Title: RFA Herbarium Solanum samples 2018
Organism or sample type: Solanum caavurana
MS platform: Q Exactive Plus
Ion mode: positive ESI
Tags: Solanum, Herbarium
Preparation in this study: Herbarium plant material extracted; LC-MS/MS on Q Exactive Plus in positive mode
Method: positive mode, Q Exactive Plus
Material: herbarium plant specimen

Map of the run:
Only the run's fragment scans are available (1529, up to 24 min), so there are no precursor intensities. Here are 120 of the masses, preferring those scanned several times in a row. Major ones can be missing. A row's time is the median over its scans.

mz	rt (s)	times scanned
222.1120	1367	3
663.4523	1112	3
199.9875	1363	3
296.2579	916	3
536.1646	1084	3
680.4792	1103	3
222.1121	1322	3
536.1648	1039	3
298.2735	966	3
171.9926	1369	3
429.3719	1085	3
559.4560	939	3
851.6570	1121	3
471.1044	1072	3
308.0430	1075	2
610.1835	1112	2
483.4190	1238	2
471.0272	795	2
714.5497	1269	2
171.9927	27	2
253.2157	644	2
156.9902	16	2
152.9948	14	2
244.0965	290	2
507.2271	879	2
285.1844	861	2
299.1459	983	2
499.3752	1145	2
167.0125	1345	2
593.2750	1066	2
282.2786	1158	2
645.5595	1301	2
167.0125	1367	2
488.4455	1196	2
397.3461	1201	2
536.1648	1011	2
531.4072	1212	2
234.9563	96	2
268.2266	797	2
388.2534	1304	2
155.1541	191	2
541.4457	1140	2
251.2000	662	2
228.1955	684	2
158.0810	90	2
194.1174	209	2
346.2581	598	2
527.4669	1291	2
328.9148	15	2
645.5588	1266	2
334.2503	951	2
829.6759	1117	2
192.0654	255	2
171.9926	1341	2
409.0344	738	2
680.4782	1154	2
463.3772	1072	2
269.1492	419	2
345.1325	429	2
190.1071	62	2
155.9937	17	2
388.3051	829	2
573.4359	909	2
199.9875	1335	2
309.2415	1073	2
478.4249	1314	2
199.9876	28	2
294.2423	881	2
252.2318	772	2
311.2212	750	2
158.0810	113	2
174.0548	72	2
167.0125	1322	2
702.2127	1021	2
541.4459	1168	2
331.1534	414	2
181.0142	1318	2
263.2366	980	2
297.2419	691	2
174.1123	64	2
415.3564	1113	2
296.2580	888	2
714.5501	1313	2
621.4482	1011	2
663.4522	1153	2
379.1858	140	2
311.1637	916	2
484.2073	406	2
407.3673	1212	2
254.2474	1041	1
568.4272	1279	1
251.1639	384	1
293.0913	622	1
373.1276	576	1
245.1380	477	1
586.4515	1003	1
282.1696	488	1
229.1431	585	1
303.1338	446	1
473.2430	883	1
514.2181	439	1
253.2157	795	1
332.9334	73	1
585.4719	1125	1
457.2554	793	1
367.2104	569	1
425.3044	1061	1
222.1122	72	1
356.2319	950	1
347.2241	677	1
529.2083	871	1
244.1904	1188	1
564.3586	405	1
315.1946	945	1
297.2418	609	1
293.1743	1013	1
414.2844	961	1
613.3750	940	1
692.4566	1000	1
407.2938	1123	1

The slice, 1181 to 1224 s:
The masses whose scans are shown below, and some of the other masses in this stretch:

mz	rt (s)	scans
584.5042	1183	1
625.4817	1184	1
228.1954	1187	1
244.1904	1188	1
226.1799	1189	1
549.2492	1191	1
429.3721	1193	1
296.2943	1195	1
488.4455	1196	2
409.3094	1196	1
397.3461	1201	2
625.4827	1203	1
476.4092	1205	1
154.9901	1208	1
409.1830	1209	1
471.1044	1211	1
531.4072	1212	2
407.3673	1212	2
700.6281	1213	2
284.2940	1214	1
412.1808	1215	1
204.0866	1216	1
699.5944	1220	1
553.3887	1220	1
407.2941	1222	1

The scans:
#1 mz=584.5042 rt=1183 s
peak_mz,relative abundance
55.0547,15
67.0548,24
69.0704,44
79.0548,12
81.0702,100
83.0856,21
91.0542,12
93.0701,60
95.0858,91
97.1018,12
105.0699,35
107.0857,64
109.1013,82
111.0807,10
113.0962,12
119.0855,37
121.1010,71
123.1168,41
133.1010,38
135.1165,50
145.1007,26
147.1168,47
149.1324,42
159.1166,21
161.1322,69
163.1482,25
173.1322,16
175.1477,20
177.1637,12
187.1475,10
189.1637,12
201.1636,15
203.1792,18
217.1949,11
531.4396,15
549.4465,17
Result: By mass alone: 173.1322 C13H17+, 163.1482 C12H19+, 161.1322 C12H17+, 159.1166 C12H15+, 149.1324 C11H17+, 147.1168 C11H15+, 145.1007 C11H13+, 135.1165 C10H15+, 133.1010 C10H13+, 123.1168 C9H15+, 121.1010 C9H13+, 119.0855 C9H11+, 113.0962 C7H13O+, 111.0807 C7H11O+, 109.1013 C8H13+, 107.0857 C8H11+, 105.0699 C8H9+, 95.0858 C7H11+, 93.0701 C7H9+, 91.0542 C7H7+, 83.0856 C6H11+, 81.0702 C6H9+. Formula candidates: C38H66NO3+, score 0.40. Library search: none.

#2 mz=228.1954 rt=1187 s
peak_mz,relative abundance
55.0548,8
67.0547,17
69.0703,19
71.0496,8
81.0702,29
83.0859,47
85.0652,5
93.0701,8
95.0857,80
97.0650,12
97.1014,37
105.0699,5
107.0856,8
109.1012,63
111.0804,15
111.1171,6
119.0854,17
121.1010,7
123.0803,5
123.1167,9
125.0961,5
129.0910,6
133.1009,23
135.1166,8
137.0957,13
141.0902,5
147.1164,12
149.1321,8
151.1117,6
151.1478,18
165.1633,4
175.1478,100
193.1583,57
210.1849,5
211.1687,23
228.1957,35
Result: The ion is C13H26NO2+.
Peak assignments:
  m/z 55.0548 C4H7+
  m/z 67.0547 C5H7+
  m/z 69.0703 C5H9+
  m/z 71.0496 C4H7O+
  m/z 81.0702 C6H9+
  m/z 83.0859 C6H11+
  m/z 85.0652 C5H9O+
  m/z 93.0701 C7H9+
  m/z 95.0857 C7H11+
  m/z 97.0650 C6H9O+
  m/z 97.1014 C7H13+
  m/z 105.0699 C8H9+
  m/z 107.0856 C8H11+
  m/z 109.1012 C8H13+
  m/z 111.0804 C7H11O+
  m/z 111.1171 C8H15+
  m/z 119.0854 C9H11+
  m/z 121.1010 C9H13+
  m/z 123.0803 C8H11O+
  m/z 123.1167 C9H15+
  m/z 125.0961 C8H13O+
  m/z 129.0910 C7H13O2+
  m/z 133.1009 C10H13+
  m/z 135.1166 C10H15+
  m/z 141.0902 C8H13O2+
  m/z 147.1164 C11H15+
  m/z 149.1321 C11H17+
  m/z 151.1117 C10H15O+
  m/z 151.1478 C11H19+
  m/z 165.1633 C12H21+
  m/z 175.1478 C13H19+
  m/z 193.1583 C13H21O+
  m/z 210.1849 C13H24NO+
  m/z 211.1687 C13H23O2+
  m/z 228.1957 C13H26NO2+ precursor

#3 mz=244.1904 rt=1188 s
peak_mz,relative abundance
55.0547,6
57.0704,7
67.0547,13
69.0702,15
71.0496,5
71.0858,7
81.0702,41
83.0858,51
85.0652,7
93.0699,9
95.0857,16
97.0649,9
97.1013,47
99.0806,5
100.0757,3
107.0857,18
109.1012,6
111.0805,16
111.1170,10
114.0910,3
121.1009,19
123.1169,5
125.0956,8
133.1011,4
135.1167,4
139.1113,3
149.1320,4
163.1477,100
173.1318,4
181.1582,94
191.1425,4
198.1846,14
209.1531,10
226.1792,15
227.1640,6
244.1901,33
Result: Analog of Brassylic acid (O=C(O)CCCCCCCCCCCC(=O)O); mass difference -0.9840, +HN -O. 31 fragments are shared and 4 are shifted. So [M+H]+ of C13H25NO3. Probably O replaced by NH (such as acid to amide); the site is not known. The scaffold is a hypothesis.
Peak assignments:
  m/z 55.0547 C4H7+
  m/z 57.0704 C4H9+
  m/z 67.0547 C5H7+
  m/z 69.0702 C5H9+
  m/z 71.0496 C4H7O+
  m/z 71.0858 C5H11+
  m/z 81.0702 C6H9+
  m/z 83.0858 C6H11+
  m/z 85.0652 C5H9O+
  m/z 93.0699 C7H9+
  m/z 95.0857 C7H11+
  m/z 97.0649 C6H9O+
  m/z 97.1013 C7H13+
  m/z 100.0757 C5H10NO+
  m/z 107.0857 C8H11+
  m/z 109.1012 C8H13+
  m/z 111.0805 C7H11O+
  m/z 114.0910 C6H12NO+
  m/z 121.1009 C9H13+
  m/z 123.1169 C9H15+
  m/z 125.0956 C8H13O+
  m/z 135.1167 C10H15+
  m/z 139.1113 C9H15O+
  m/z 149.1320 C11H17+
  m/z 163.1477 C12H19+
  m/z 173.1318 C13H17+
  m/z 181.1582 C12H21O+
  m/z 191.1425 C13H19O+
  m/z 198.1846 C12H24NO+
  m/z 209.1531 C13H21O2+
  m/z 226.1792 C13H24NO2+
  m/z 227.1640 C13H23O3+
  m/z 244.1901 C13H26NO3+ precursor

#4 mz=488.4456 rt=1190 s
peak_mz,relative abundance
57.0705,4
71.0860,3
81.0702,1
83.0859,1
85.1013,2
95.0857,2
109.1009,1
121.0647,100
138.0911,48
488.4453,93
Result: N-Tetracosanoyltyramine, C32H57NO2, [M+H]+, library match (level 2). SMILES CCCCCCCCCCCCCCCCCCCCCCCC(=O)NCCc1ccc(O)cc1 Branching and double-bond position are not determined by this spectrum.
Peak assignments:
  m/z 57.0705 C4H9+
  m/z 71.0860 C5H11+
  m/z 85.1013 C6H13+
  m/z 95.0857 C7H11+
  m/z 121.0647 C8H9O+
  m/z 138.0911 C8H12NO+
  m/z 488.4453 C32H58NO2+ precursor

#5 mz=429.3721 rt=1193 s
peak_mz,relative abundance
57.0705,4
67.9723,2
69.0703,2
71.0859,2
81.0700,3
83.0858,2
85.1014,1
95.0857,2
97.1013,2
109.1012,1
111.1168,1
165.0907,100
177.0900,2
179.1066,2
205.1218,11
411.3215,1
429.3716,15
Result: The ion is C29H49O2+. Likely class: Prenol lipids.
Peak assignments:
  m/z 165.0907 C10H13O2+
  m/z 205.1218 C13H17O2+
  m/z 429.3716 C29H49O2+ precursor

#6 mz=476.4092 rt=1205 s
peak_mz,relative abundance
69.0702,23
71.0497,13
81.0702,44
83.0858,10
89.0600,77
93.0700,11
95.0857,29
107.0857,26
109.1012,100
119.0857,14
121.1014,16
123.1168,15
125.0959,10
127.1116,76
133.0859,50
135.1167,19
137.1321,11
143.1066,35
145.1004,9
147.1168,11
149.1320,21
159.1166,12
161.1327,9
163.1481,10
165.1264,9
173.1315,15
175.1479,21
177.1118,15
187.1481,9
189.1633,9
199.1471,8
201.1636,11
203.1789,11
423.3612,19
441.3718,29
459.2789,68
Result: Ion C30H54NO3+, likely [M+NH4]+ of C30H50O3; structure open.
Peak assignments:
  m/z 69.0702 C5H9+
  m/z 71.0497 C4H7O+
  m/z 81.0702 C6H9+
  m/z 83.0858 C6H11+
  m/z 93.0700 C7H9+
  m/z 95.0857 C7H11+
  m/z 107.0857 C8H11+
  m/z 109.1012 C8H13+
  m/z 119.0857 C9H11+
  m/z 121.1014 C9H13+
  m/z 123.1168 C9H15+
  m/z 125.0959 C8H13O+
  m/z 127.1116 C8H15O+
  m/z 135.1167 C10H15+
  m/z 137.1321 C10H17+
  m/z 143.1066 C8H15O2+
  m/z 145.1004 C11H13+
  m/z 147.1168 C11H15+
  m/z 149.1320 C11H17+
  m/z 159.1166 C12H15+
  m/z 161.1327 C12H17+
  m/z 163.1481 C12H19+
  m/z 165.1264 C11H17O+
  m/z 173.1315 C13H17+
  m/z 175.1479 C13H19+
  m/z 187.1481 C14H19+
  m/z 189.1633 C14H21+
  m/z 199.1471 C15H19+
  m/z 201.1636 C15H21+
  m/z 203.1789 C15H23+
  m/z 423.3612 C30H47O+
  m/z 441.3718 C30H49O2+

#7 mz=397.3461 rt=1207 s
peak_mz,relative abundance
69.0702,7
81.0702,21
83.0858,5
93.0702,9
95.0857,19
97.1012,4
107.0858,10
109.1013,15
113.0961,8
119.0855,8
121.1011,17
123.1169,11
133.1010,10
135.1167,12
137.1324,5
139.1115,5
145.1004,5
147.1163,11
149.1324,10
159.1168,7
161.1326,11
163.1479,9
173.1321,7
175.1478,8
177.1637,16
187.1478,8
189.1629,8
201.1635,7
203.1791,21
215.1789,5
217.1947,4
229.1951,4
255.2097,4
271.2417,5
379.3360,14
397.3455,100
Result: The ion is C28H45O+.
Peak assignments:
  m/z 69.0702 C5H9+
  m/z 81.0702 C6H9+
  m/z 83.0858 C6H11+
  m/z 93.0702 C7H9+
  m/z 95.0857 C7H11+
  m/z 97.1012 C7H13+
  m/z 107.0858 C8H11+
  m/z 109.1013 C8H13+
  m/z 113.0961 C7H13O+
  m/z 119.0855 C9H11+
  m/z 121.1011 C9H13+
  m/z 123.1169 C9H15+
  m/z 133.1010 C10H13+
  m/z 135.1167 C10H15+
  m/z 137.1324 C10H17+
  m/z 139.1115 C9H15O+
  m/z 145.1004 C11H13+
  m/z 147.1163 C11H15+
  m/z 149.1324 C11H17+
  m/z 159.1168 C12H15+
  m/z 161.1326 C12H17+
  m/z 163.1479 C12H19+
  m/z 173.1321 C13H17+
  m/z 175.1478 C13H19+
  m/z 177.1637 C13H21+
  m/z 187.1478 C14H19+
  m/z 189.1629 C14H21+
  m/z 201.1635 C15H21+
  m/z 203.1791 C15H23+
  m/z 215.1789 C16H23+
  m/z 217.1947 C16H25+
  m/z 229.1951 C17H25+
  m/z 255.2097 C19H27+
  m/z 271.2417 C20H31+
  m/z 379.3360 C28H43+
  m/z 397.3455 C28H45O+ precursor

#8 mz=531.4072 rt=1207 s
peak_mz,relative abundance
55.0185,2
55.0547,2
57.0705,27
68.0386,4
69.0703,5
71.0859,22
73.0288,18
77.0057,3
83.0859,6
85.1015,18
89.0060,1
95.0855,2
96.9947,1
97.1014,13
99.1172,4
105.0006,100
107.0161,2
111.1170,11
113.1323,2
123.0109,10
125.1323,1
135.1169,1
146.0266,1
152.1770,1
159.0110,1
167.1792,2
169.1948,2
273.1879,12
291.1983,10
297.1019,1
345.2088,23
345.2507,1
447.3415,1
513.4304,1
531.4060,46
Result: C30H58O5S, [M+H]+: CCCCCCCCCCCCOC(=O)CCSCCC(=O)OCCCCCCC(O)CCCCC or an isomer (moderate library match). Chain isomers are possible.
Peak assignments:
  m/z 71.0859 C5H11+
  m/z 73.0288 C3H5O2+
  m/z 77.0057 C2H5OS+
  m/z 83.0859 C6H11+
  m/z 85.1015 C6H13+
  m/z 89.0060 C3H5OS+
  m/z 97.1014 C7H13+
  m/z 99.1172 C7H15+
  m/z 105.0006 C3H5O2S+
  m/z 111.1170 C8H15+
  m/z 113.1323 C8H17+
  m/z 123.0109 C3H7O3S+
  m/z 125.1323 C9H17+
  m/z 159.0110 C6H7O3S+
  m/z 167.1792 C12H23+
  m/z 169.1948 C12H25+
  m/z 273.1879 C15H29O2S+
  m/z 291.1983 C15H31O3S+
  m/z 345.2088 C18H33O4S+
  m/z 531.4060 C30H59O5S+ precursor

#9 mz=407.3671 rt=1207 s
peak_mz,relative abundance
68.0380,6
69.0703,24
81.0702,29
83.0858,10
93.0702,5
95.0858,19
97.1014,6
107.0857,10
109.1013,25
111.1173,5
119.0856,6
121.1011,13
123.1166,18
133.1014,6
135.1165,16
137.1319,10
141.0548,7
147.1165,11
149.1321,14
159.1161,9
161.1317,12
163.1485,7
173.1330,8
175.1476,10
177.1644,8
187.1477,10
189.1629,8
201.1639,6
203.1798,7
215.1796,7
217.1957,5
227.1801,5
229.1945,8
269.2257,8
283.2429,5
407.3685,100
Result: The ion is C30H47+.
Peak assignments:
  m/z 69.0703 C5H9+
  m/z 81.0702 C6H9+
  m/z 83.0858 C6H11+
  m/z 93.0702 C7H9+
  m/z 95.0858 C7H11+
  m/z 97.1014 C7H13+
  m/z 107.0857 C8H11+
  m/z 109.1013 C8H13+
  m/z 111.1173 C8H15+
  m/z 119.0856 C9H11+
  m/z 121.1011 C9H13+
  m/z 123.1166 C9H15+
  m/z 133.1014 C10H13+
  m/z 135.1165 C10H15+
  m/z 137.1319 C10H17+
  m/z 147.1165 C11H15+
  m/z 149.1321 C11H17+
  m/z 159.1161 C12H15+
  m/z 161.1317 C12H17+
  m/z 163.1485 C12H19+
  m/z 173.1330 C13H17+
  m/z 175.1476 C13H19+
  m/z 177.1644 C13H21+
  m/z 187.1477 C14H19+
  m/z 189.1629 C14H21+
  m/z 201.1639 C15H21+
  m/z 203.1798 C15H23+
  m/z 215.1796 C16H23+
  m/z 217.1957 C16H25+
  m/z 227.1801 C17H23+
  m/z 229.1945 C17H25+
  m/z 269.2257 C20H29+
  m/z 407.3685 C30H47+ precursor

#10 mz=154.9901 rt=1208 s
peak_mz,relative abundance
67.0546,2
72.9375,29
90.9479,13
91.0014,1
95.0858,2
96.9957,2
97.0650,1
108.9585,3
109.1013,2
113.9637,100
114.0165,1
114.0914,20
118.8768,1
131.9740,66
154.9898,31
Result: Reads as inorganic or metal-containing ion.

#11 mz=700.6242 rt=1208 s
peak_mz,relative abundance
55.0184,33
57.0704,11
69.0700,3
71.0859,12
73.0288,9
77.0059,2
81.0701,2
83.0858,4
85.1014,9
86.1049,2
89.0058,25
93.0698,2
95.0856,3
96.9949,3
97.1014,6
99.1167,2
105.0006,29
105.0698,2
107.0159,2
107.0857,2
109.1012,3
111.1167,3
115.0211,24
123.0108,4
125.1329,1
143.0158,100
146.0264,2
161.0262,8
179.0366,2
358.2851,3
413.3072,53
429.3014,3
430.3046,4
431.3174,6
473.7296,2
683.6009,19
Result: Ion formula probably C42H86NO4S+.
Peak assignments:
  m/z 55.0184 C3H3O+
  m/z 57.0704 C4H9+
  m/z 71.0859 C5H11+
  m/z 73.0288 C3H5O2+
  m/z 83.0858 C6H11+
  m/z 85.1014 C6H13+
  m/z 89.0058 C3H5OS+
  m/z 97.1014 C7H13+
  m/z 105.0006 C3H5O2S+
  m/z 115.0211 C5H7OS+
  m/z 143.0158 C6H7O2S+
  m/z 161.0262 C6H9O3S+
  m/z 431.3174 C24H47O4S+
  m/z 683.6009 C42H83O4S+

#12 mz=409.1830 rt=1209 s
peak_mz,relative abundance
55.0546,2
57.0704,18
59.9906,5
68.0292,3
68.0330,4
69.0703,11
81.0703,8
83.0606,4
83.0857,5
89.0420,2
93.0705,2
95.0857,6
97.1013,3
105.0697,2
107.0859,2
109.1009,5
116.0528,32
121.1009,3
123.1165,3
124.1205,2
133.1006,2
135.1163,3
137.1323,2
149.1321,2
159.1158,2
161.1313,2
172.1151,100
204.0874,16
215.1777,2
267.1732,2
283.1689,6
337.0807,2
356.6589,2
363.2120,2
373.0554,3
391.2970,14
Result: Ion formula probably C16H34KO9+. This ion alone may not settle the call.

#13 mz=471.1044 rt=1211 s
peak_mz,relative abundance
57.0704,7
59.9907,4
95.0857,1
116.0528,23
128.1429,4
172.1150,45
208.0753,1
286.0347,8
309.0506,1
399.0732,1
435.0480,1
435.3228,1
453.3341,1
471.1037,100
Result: Likely aluminium adduct ion: AlC17H25O12Na+.

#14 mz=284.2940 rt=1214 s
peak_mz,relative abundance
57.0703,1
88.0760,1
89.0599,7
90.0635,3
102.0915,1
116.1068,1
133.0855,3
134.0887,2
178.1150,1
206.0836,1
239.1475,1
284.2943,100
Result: By mass alone: 116.1068 C6H14NO+, 102.0915 C5H12NO+, 88.0760 C4H10NO+. No confident formula. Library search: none.

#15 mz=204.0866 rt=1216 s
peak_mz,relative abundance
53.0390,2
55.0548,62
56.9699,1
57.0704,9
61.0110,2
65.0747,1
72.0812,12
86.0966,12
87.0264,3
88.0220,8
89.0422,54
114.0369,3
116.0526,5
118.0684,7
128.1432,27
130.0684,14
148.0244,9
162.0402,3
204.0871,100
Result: The ion is C9H18NS2+.
Peak assignments:
  m/z 55.0548 C4H7+
  m/z 57.0704 C4H9+
  m/z 72.0812 C4H10N+
  m/z 86.0966 C5H12N+
  m/z 87.0264 C4H7S+
  m/z 88.0220 C3H6NS+
  m/z 89.0422 C4H9S+
  m/z 114.0369 C5H8NS+
  m/z 116.0526 C5H10NS+
  m/z 118.0684 C5H12NS+
  m/z 128.1432 C8H18N+
  m/z 130.0684 C6H12NS+
  m/z 148.0244 C5H10NS2+
  m/z 162.0402 C6H12NS2+
  m/z 204.0871 C9H18NS2+ precursor

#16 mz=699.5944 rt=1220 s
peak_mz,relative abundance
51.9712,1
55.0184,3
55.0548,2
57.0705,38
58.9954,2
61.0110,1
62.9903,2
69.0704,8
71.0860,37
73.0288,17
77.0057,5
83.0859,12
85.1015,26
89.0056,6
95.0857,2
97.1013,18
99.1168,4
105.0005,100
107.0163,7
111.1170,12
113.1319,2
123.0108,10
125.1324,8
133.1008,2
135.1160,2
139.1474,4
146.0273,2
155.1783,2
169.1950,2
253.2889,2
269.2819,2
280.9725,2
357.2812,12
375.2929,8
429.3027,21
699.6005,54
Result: By mass alone: 125.1324 C9H17+, 111.1170 C8H15+, 97.1013 C7H13+, 85.1015 C6H13+, 83.0859 C6H11+, 73.0288 C3H5O2+. No confident formula. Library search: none.

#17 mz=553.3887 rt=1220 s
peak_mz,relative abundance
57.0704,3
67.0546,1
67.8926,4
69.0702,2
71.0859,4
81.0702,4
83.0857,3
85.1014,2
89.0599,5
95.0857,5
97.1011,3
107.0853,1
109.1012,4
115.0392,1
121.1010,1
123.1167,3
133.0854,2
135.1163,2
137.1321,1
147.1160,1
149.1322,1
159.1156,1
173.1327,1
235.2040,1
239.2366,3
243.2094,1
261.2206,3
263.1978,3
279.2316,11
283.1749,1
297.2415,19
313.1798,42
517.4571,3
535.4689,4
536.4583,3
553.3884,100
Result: Ion formula probably C35H53O5+. This scan alone may not settle the call.
Peak assignments:
  m/z 57.0704 C4H9+
  m/z 69.0702 C5H9+
  m/z 71.0859 C5H11+
  m/z 81.0702 C6H9+
  m/z 83.0857 C6H11+
  m/z 85.1014 C6H13+
  m/z 95.0857 C7H11+
  m/z 97.1011 C7H13+
  m/z 109.1012 C8H13+
  m/z 123.1167 C9H15+
  m/z 135.1163 C10H15+
  m/z 239.2366 C16H31O+
  m/z 261.2206 C18H29O+
  m/z 279.2316 C18H31O2+
  m/z 297.2415 C18H33O3+
  m/z 313.1798 C20H25O3+
  m/z 553.3884 C35H53O5+ precursor

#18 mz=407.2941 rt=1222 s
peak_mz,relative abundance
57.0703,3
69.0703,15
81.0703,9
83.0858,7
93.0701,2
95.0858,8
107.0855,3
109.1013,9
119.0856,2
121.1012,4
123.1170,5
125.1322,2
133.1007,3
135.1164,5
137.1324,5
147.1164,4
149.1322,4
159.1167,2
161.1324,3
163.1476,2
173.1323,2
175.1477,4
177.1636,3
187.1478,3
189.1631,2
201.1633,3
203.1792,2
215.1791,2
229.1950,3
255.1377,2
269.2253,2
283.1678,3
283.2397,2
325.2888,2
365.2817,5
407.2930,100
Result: Ion formula probably C28H39O2+.
Peak assignments:
  m/z 57.0703 C4H9+
  m/z 69.0703 C5H9+
  m/z 81.0703 C6H9+
  m/z 83.0858 C6H11+
  m/z 93.0701 C7H9+
  m/z 95.0858 C7H11+
  m/z 107.0855 C8H11+
  m/z 109.1013 C8H13+
  m/z 119.0856 C9H11+
  m/z 121.1012 C9H13+
  m/z 123.1170 C9H15+
  m/z 125.1322 C9H17+
  m/z 133.1007 C10H13+
  m/z 135.1164 C10H15+
  m/z 137.1324 C10H17+
  m/z 147.1164 C11H15+
  m/z 149.1322 C11H17+
  m/z 159.1167 C12H15+
  m/z 161.1324 C12H17+
  m/z 163.1476 C12H19+
  m/z 173.1323 C13H17+
  m/z 175.1477 C13H19+
  m/z 177.1636 C13H21+
  m/z 187.1478 C14H19+
  m/z 189.1631 C14H21+
  m/z 201.1633 C15H21+
  m/z 203.1792 C15H23+
  m/z 215.1791 C16H23+
  m/z 229.1950 C17H25+
  m/z 255.1377 C17H19O2+
  m/z 269.2253 C20H29+
  m/z 325.2888 C24H37+
  m/z 407.2930 C28H39O2+ precursor

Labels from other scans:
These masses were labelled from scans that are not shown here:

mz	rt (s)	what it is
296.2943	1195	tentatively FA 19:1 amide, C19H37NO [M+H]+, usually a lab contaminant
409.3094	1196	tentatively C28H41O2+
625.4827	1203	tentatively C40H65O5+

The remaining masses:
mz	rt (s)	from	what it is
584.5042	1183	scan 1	no label
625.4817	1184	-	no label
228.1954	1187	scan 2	C13H26NO2+
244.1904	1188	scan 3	probably C13H25NO3 [M+H]+
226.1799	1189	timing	probably [M+H-H2O]+ of the molecule that gives 244.1904 (C13H25NO3)
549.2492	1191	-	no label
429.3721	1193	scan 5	C29H49O2+
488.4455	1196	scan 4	putatively N-Tetracosanoyltyramine or an isomer, C32H57NO2 [M+H]+
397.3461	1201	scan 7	C28H45O+
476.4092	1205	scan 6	probably C30H50O3 [M+NH4]+
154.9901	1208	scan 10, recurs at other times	probably an inorganic or metal-containing ion (perhaps background, or a peak's tail)
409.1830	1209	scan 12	tentatively C16H34KO9+
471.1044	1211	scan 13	probably an aluminium adduct ion
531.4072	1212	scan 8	tentatively CCCCCCCCCCCCOC(=O)CCSCCC(=O)OCCCCCCC(O)CCCCC or an isomer, C30H58O5S [M+H]+, usually a lab contaminant
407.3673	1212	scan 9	C30H47+
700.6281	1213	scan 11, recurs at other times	tentatively C42H86NO4S+ (perhaps background, or a peak's tail)
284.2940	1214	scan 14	no label
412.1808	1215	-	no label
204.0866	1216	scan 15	C9H18NS2+
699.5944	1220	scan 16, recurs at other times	no label (perhaps background, or a peak's tail)
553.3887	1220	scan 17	tentatively C35H53O5+
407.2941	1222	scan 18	tentatively C28H39O2+

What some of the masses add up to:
- At 1188 s, 2 masses probably come from one molecule, C13H25NO3: 244.1904 [M+H]+ and 226.1799 [M+H-H2O]+.